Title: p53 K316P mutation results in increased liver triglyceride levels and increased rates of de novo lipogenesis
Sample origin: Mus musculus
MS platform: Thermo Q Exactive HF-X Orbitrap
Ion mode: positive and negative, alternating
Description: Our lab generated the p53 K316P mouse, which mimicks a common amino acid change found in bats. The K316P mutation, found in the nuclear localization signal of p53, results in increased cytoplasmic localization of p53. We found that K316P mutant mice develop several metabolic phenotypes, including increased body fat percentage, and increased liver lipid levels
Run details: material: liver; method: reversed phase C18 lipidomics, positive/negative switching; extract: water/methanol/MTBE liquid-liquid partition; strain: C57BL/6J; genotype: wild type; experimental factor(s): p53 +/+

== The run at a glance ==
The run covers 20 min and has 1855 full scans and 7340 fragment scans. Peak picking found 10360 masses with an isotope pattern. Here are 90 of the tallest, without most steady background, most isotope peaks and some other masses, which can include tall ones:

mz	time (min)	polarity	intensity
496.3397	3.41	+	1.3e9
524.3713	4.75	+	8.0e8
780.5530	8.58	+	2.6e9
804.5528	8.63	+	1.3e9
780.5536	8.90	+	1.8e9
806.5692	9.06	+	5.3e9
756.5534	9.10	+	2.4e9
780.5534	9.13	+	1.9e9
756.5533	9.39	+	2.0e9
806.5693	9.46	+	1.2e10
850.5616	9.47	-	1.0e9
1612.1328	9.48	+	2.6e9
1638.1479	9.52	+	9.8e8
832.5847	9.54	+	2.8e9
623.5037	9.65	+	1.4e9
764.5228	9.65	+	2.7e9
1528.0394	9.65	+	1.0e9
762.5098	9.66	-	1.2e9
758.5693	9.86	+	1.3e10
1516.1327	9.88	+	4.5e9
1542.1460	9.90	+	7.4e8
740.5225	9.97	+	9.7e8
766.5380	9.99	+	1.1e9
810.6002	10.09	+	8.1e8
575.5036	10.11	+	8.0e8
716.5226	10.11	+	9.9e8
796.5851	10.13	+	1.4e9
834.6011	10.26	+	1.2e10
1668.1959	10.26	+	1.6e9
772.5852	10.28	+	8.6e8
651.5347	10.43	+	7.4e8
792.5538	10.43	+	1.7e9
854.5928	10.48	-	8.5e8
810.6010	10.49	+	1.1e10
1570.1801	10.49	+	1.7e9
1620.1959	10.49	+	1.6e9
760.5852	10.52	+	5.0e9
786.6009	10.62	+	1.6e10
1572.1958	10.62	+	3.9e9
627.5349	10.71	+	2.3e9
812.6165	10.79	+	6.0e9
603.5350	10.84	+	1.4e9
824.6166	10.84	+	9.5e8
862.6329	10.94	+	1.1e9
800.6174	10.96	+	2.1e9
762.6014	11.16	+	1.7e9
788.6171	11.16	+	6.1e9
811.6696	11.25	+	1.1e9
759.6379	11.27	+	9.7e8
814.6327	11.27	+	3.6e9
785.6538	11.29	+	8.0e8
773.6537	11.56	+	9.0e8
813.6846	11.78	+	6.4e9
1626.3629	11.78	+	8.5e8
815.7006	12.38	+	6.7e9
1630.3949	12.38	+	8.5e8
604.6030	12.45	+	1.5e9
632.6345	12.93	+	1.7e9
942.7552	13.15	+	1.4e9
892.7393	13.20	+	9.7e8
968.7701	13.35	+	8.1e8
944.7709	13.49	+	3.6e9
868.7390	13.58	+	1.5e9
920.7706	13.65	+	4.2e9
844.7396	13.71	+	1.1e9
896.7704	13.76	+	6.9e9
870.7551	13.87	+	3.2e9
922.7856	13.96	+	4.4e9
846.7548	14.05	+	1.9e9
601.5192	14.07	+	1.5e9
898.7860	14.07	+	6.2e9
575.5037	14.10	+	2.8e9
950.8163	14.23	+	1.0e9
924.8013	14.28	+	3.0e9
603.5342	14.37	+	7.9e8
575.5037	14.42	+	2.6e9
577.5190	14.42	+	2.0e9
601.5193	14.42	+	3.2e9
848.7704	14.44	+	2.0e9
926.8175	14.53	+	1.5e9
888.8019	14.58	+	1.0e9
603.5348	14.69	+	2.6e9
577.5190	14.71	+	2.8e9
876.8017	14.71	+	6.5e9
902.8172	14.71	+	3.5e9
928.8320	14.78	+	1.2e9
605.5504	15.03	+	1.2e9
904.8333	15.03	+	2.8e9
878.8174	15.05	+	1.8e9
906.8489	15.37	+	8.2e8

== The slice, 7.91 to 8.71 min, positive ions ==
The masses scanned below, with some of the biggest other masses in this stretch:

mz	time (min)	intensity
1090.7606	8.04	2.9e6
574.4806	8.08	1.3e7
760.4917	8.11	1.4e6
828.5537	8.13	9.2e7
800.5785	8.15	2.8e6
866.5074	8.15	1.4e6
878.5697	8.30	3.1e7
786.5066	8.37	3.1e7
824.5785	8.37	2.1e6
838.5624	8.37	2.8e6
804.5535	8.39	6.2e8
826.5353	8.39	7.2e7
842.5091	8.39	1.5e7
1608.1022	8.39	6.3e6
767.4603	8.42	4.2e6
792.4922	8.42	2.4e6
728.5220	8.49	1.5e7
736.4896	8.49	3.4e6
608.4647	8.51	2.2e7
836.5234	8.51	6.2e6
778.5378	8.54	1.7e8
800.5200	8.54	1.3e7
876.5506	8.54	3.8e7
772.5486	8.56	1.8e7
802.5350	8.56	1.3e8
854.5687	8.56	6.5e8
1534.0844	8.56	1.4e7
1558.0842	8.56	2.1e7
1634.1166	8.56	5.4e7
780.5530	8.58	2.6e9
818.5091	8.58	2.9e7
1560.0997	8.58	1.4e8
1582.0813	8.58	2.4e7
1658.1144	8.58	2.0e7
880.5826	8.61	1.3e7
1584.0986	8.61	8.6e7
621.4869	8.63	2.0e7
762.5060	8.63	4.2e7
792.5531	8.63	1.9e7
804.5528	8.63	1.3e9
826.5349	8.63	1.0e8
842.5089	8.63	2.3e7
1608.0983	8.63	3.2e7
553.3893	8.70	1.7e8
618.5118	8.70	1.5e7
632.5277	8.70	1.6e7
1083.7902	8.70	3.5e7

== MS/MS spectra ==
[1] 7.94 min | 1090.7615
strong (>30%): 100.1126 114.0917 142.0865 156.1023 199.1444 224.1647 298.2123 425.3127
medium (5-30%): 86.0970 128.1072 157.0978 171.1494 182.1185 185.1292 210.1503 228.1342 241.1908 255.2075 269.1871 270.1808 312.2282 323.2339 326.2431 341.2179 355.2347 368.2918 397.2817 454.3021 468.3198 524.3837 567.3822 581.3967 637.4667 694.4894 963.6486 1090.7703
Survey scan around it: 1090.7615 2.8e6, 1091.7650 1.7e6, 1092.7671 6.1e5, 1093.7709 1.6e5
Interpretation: C55H100N11O11+; most likely C55H99N11O11 as [M+H]+. No structure assigned.
Peak assignments:
1090.7703 precursor
963.6486 C49H87N8O11+
454.3021 C21H44NO9+
368.2918 C20H38N3O3+
326.2431 C13H28N9O+
323.2339 C18H31N2O3+
298.2123 C13H26N6O2+•
270.1808 C11H22N6O2+•
269.1871 C14H25N2O3+
255.2075 C14H27N2O2+
228.1342 C10H18N3O3+
224.1647 C13H22NO2+
210.1503 C12H20NO2+
199.1444 C10H19N2O2+
185.1292 C9H17N2O2+
182.1185 C10H16NO2+
171.1494 C9H19N2O+
157.0978 C7H13N2O2+
156.1023 C8H14NO2+
142.0865 C7H12NO2+
128.1072 C7H14NO+
114.0917 C6H12NO+
100.1126 C6H14N+
86.0970 C5H12N+
Structure candidates for C55H99N11O11 [M+H]+, most likely first:
CCC1NC(=O)CN(C)C(=O)C(C(C)C)N(C)C(=O)C(CC(C)C)N(C)C(=O)C(CC(C)C)N(C)C(=O)C(C)NC(=O)C(C)NC(=O)C(CC(C)C)N(C)C(=O)C(C(C)C)NC(=O)C(CC(C)C)N(C)C(=O)CN(C)C1=O, p=0.17
other, p=0.83

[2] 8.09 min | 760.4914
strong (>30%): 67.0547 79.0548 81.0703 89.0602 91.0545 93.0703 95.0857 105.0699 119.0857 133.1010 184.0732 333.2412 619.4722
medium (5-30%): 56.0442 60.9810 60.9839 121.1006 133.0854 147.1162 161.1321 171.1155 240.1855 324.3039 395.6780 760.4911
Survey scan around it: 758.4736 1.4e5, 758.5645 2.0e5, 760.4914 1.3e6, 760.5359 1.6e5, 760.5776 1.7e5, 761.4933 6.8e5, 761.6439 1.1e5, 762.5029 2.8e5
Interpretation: The ion is C43H71NO8P+. Class: Glycerophospholipids.
Peak assignments:
760.4911 precursor
184.0732 C5H15NO4P+
133.1010 C10H13+
121.1006 C9H13+
119.0857 C9H11+
105.0699 C8H9+
95.0857 C7H11+
93.0703 C7H9+
91.0545 C7H7+
81.0703 C6H9+
79.0548 C6H7+
67.0547 C5H7+

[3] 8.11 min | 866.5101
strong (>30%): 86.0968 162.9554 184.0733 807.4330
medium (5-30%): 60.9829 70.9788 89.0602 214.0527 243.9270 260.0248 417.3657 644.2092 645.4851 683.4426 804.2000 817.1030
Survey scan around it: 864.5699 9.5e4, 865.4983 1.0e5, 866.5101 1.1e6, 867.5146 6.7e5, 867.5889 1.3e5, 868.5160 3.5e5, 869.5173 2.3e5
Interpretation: Likely the lipid PC 40:9 (C48H78NO8P, [M+K]+). Another ion of the same compound would help confirm this.
Peak assignments:
683.4426 C36H69KO7P+
162.9554 C2H5KO4P+
86.0968 C5H12N+

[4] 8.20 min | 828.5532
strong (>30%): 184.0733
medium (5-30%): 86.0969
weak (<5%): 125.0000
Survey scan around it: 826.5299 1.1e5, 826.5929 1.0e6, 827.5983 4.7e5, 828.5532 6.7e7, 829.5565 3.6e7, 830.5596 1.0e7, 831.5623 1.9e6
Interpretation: Comes out with scan 3, and together they fit one molecule, C48H78NO8P, as [M+K]+ there and [M+H]+ here. Level 3: PC 40:9 | C48H78NO8P | [M+H]+.
Peak assignments:
184.0733 C5H15NO4P+
125.0000 C2H6O4P+
86.0969 C5H12N+

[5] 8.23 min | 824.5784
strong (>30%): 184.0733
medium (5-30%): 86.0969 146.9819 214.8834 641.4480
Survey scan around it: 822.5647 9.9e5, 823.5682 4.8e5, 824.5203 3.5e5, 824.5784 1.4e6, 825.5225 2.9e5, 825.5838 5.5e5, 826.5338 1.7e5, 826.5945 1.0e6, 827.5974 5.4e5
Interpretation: Likely the lipid PC 38:5;O (C46H82NO9P, [M+H]+).
Peak assignments:
184.0733 C5H15NO4P+
86.0969 C5H12N+

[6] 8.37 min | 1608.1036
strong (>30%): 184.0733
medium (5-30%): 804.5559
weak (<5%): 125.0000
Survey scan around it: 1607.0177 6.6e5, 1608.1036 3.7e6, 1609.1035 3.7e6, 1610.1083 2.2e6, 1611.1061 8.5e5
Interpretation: Likely the lipid PC 38:7 (C46H78NO8P, [2M+H]+). Another ion of the same compound would help confirm this.
Peak assignments:
184.0733 C5H15NO4P+
125.0000 C2H6O4P+

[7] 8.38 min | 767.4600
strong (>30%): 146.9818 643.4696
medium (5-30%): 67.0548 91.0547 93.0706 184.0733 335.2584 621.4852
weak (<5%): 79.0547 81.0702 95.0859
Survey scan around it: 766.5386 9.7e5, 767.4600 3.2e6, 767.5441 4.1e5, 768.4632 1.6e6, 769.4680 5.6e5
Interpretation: Low-mass fragments fit 93.0706 C7H9+, 91.0547 C7H7+, 67.0548 C5H7+.

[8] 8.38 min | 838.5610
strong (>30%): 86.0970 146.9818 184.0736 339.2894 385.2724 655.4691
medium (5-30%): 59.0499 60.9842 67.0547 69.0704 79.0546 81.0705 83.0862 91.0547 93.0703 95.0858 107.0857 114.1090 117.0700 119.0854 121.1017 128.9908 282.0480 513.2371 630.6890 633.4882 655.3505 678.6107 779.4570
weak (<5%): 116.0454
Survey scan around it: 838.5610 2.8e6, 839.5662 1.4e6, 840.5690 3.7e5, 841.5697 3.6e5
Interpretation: Best ion formula, uncertain: C46H81NO10P+. Another ion of the same compound would help confirm this.
Peak assignments:
633.4882 C35H70O7P+
385.2724 C18H42O6P+
339.2894 C21H39O3+
184.0736 C5H15NO4P+
121.1017 C9H13+
119.0854 C9H11+
117.0700 C9H9+
107.0857 C8H11+
95.0858 C7H11+
93.0703 C7H9+
91.0547 C7H7+
83.0862 C6H11+
81.0705 C6H9+
79.0546 C6H7+
69.0704 C5H9+
67.0547 C5H7+
59.0499 C3H7O+

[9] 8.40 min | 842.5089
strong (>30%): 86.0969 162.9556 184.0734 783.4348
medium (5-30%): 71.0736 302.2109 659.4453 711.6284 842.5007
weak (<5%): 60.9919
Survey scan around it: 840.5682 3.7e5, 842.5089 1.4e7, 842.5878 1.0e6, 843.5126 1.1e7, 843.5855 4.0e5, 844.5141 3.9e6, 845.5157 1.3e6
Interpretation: Likely the lipid PC 38:7 (C46H78NO8P, [M+K]+). Another ion of the same compound would help confirm this.
Peak assignments:
162.9556 C2H5KO4P+
86.0969 C5H12N+
60.9919 CHO3+

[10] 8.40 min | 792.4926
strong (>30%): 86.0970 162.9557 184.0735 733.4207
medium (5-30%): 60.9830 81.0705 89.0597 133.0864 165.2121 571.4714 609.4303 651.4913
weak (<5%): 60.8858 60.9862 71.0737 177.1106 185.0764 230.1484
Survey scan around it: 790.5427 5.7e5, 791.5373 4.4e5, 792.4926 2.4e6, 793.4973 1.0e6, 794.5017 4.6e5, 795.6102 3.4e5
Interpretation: Neutral losses: C3H9N to 733.4207. Low-mass fragments fit 133.0864 C6H13O3+, 89.0597 C4H9O2+, 86.0970 C5H12N+, 81.0705 C6H9+.

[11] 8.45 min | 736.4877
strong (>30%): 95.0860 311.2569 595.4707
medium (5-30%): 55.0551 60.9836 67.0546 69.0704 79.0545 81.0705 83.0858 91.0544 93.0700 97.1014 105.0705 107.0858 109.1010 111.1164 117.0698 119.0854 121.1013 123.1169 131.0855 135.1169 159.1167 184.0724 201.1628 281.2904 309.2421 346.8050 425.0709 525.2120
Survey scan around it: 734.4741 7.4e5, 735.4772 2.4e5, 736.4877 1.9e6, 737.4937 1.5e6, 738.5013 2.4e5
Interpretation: The ion is C41H71NO8P+. Class: Glycerophospholipids.
Peak assignments:
159.1167 C12H15+
135.1169 C10H15+
131.0855 C10H11+
123.1169 C9H15+
121.1013 C9H13+
119.0854 C9H11+
117.0698 C9H9+
111.1164 C8H15+
109.1010 C8H13+
107.0858 C8H11+
105.0705 C8H9+
97.1014 C7H13+
95.0860 C7H11+
93.0700 C7H9+
91.0544 C7H7+
83.0858 C6H11+
81.0705 C6H9+
79.0545 C6H7+
69.0704 C5H9+
67.0546 C5H7+
55.0551 C4H7+

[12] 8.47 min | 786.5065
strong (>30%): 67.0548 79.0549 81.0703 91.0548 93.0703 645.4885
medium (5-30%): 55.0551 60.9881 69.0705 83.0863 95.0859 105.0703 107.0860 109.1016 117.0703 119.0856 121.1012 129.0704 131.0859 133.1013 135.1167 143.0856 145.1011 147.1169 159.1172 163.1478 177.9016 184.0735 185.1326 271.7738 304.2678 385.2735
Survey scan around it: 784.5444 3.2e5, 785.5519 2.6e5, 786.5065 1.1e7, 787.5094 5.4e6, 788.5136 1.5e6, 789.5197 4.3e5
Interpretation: The ion is C45H73NO8P+. Class: Glycerophospholipids.
Peak assignments:
385.2735 C18H42O6P+
185.1326 C14H17+
184.0735 C5H15NO4P+
163.1478 C12H19+
159.1172 C12H15+
147.1169 C11H15+
145.1011 C11H13+
143.0856 C11H11+
135.1167 C10H15+
133.1013 C10H13+
131.0859 C10H11+
129.0704 C10H9+
121.1012 C9H13+
119.0856 C9H11+
117.0703 C9H9+
109.1016 C8H13+
107.0860 C8H11+
105.0703 C8H9+
95.0859 C7H11+
93.0703 C7H9+
91.0548 C7H7+
83.0863 C6H11+
81.0703 C6H9+
79.0549 C6H7+
69.0705 C5H9+
67.0548 C5H7+
55.0551 C4H7+

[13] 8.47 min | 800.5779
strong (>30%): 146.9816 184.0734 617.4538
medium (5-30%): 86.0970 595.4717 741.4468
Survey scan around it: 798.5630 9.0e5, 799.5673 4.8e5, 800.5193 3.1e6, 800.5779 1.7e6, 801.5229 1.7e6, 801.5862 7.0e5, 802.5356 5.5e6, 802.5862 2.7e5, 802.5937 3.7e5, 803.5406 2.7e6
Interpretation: C44H83NO9P+; most likely C44H82NO9P as [M+H]+. No structure assigned. Class: Glycerophospholipids. The spectrum may be mixed.
Peak assignments:
595.4717 C32H68O7P+
184.0734 C5H15NO4P+
86.0970 C5H12N+

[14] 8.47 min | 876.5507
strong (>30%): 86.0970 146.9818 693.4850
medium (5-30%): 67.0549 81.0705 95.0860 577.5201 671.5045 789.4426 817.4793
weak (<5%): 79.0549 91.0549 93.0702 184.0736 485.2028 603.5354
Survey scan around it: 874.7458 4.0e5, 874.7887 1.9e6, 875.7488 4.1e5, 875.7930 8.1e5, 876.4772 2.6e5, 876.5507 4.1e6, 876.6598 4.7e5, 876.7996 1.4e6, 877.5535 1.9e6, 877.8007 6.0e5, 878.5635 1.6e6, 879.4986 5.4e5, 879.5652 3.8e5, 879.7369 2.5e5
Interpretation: Likely the lipid PC 42:10 (C50H80NO8P, [M+Na]+).
Peak assignments:
817.4793 C47H71NaO8P+ (C3H9N lost)
693.4850 C38H71NaO7P+
146.9818 C2H5NaO4P+
95.0860 C7H11+
93.0702 C7H9+
91.0549 C7H7+
86.0970 C5H12N+
81.0705 C6H9+
79.0549 C6H7+
67.0549 C5H7+

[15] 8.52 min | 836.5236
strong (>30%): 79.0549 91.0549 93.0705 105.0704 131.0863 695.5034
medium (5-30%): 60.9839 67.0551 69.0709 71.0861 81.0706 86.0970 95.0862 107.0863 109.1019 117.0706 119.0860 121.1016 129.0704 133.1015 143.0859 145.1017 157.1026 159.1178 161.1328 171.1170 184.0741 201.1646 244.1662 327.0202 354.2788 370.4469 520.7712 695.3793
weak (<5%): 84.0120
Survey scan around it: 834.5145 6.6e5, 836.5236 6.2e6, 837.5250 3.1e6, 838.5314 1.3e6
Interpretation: The ion is C49H75NO8P+. Class: Glycerophospholipids.
Peak assignments:
354.2788 C17H41NO4P+
201.1646 C15H21+
184.0741 C5H15NO4P+
171.1170 C13H15+
161.1328 C12H17+
159.1178 C12H15+
157.1026 C12H13+
145.1017 C11H13+
143.0859 C11H11+
133.1015 C10H13+
131.0863 C10H11+
129.0704 C10H9+
121.1016 C9H13+
119.0860 C9H11+
117.0706 C9H9+
109.1019 C8H13+
107.0863 C8H11+
105.0704 C8H9+
95.0862 C7H11+
93.0705 C7H9+
91.0549 C7H7+
86.0970 C5H12N+
81.0706 C6H9+
79.0549 C6H7+
71.0861 C5H11+
69.0709 C5H9+
67.0551 C5H7+

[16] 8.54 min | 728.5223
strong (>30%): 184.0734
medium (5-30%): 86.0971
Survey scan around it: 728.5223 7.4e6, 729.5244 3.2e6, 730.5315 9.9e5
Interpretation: Lipid: PC 32:3 (C40H74NO8P, [M+H]+).
Peak assignments:
184.0734 C5H15NO4P+
86.0971 C5H12N+

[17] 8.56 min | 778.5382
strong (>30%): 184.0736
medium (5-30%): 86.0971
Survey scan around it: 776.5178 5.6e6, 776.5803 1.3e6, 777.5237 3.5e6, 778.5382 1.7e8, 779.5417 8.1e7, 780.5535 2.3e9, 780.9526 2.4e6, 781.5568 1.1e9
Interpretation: phosphatidylcholine; PC 36:6; C44H76NO8P; [M+H]+.
Peak assignments:
184.0736 C5H15NO4P+
86.0971 C5H12N+

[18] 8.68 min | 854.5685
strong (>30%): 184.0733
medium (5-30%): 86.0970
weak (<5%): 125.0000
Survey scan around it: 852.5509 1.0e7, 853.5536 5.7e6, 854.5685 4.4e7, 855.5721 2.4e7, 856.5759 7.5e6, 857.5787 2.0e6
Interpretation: This mass peaks at the same time as that of scan 14, and together they fit one molecule, C50H80NO8P, as [M+Na]+ there and [M+H]+ here. [M+H]+ of PC 42:10, C50H80NO8P.
Peak assignments:
184.0733 C5H15NO4P+
125.0000 C2H6O4P+
86.0970 C5H12N+

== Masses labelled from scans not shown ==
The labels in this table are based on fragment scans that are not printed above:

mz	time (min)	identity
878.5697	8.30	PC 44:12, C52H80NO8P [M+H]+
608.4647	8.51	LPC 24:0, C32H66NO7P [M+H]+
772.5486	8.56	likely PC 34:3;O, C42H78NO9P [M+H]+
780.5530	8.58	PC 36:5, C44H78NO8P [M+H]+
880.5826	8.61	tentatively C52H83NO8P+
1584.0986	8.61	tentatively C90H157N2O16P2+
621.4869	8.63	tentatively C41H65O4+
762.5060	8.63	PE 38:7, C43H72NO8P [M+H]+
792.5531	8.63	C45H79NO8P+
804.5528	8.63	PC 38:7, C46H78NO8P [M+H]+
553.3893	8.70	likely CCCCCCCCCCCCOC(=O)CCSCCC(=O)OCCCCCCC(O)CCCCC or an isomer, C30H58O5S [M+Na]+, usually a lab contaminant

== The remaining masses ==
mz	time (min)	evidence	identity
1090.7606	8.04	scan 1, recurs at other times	probably C55H99N11O11 [M+H]+ (perhaps background, or a peak's tail)
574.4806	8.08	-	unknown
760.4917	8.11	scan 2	C43H71NO8P+
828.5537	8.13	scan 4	PC 40:9, C48H78NO8P [M+H]+
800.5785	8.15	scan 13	probably C44H82NO9P [M+H]+ (the spectrum may be mixed)
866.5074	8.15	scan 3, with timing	probably [M+K]+ of the molecule that gives 828.5537 (PC 40:9)
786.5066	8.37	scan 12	C45H73NO8P+
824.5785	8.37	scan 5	likely PC 38:5;O, C46H82NO9P [M+H]+
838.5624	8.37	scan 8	tentatively C46H81NO10P+
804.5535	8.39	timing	probably [M+H]+ of the molecule that gives 842.5091 (likely PC 38:7)
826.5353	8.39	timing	probably [M+Na]+ of the molecule that gives 842.5091 (likely PC 38:7)
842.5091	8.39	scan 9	likely PC 38:7, C46H78NO8P [M+K]+
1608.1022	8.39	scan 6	likely PC 38:7, C46H78NO8P [2M+H]+
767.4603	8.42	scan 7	unknown
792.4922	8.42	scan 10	unknown
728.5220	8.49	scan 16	PC 32:3, C40H74NO8P [M+H]+
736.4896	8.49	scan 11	C41H71NO8P+
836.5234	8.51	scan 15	C49H75NO8P+
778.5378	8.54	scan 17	PC 36:6, C44H76NO8P [M+H]+
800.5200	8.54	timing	probably [M+Na]+ of the molecule that gives 778.5378 (PC 36:6)
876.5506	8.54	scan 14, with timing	probably [M+Na]+ of the molecule that gives 854.5687 (PC 42:10)
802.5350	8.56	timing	probably [M+Na]+ of the molecule that gives 780.5530 (PC 36:5)
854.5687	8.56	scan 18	PC 42:10, C50H80NO8P [M+H]+
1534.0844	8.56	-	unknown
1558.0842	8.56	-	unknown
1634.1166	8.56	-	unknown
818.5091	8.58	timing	probably [M+K]+ of the molecule that gives 780.5530 (PC 36:5)
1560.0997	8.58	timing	probably [2M+H]+ of the molecule that gives 780.5530 (PC 36:5)
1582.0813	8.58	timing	probably [2M+Na]+ of the molecule that gives 780.5530 (PC 36:5)
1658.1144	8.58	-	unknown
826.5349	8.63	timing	probably [M+Na]+ of the molecule that gives 804.5528 (PC 38:7)
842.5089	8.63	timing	probably [M+K]+ of the molecule that gives 804.5528 (PC 38:7)
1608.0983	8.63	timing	probably [2M+H]+ of the molecule that gives 804.5528 (PC 38:7)
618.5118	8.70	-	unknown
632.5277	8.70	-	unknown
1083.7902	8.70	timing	probably [2M+Na]+ of the molecule that gives 553.3893 (likely CCCCCCCCCCCCOC(=O)CCSCCC(=O)OCCCCCCC(O)CCCCC or an isomer), usually a lab contaminant

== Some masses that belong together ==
- At 8.13 min, 2 masses probably come from one molecule, PC 40:9 (C48H78NO8P): 828.5537 [M+H]+ and 866.5074 [M+K]+.
- At 8.39 min, 3 masses probably come from one molecule, likely PC 38:7 (C46H78NO8P): 842.5091 [M+K]+, 804.5535 [M+H]+ and 826.5353 [M+Na]+.
- At 8.54 min, 2 masses probably come from one molecule, PC 36:6 (C44H76NO8P): 778.5378 [M+H]+ and 800.5200 [M+Na]+.
- At 8.56 min, 2 masses probably come from one molecule, PC 42:10 (C50H80NO8P): 854.5687 [M+H]+ and 876.5506 [M+Na]+.
- At 8.58 min, 5 masses probably come from one molecule, PC 36:5 (C44H78NO8P): 780.5530 [M+H]+, 802.5350 [M+Na]+, 818.5091 [M+K]+, 1560.0997 [2M+H]+ and 1582.0813 [2M+Na]+.
- At 8.63 min, 4 masses probably come from one molecule, PC 38:7 (C46H78NO8P): 804.5528 [M+H]+, 826.5349 [M+Na]+, 842.5089 [M+K]+ and 1608.0983 [2M+H]+.
- At 8.70 min, 2 masses probably come from one molecule, likely CCCCCCCCCCCCOC(=O)CCSCCC(=O)OCCCCCCC(O)CCCCC or an isomer (C30H58O5S), usually a lab contaminant: 553.3893 [M+Na]+ and 1083.7902 [2M+Na]+.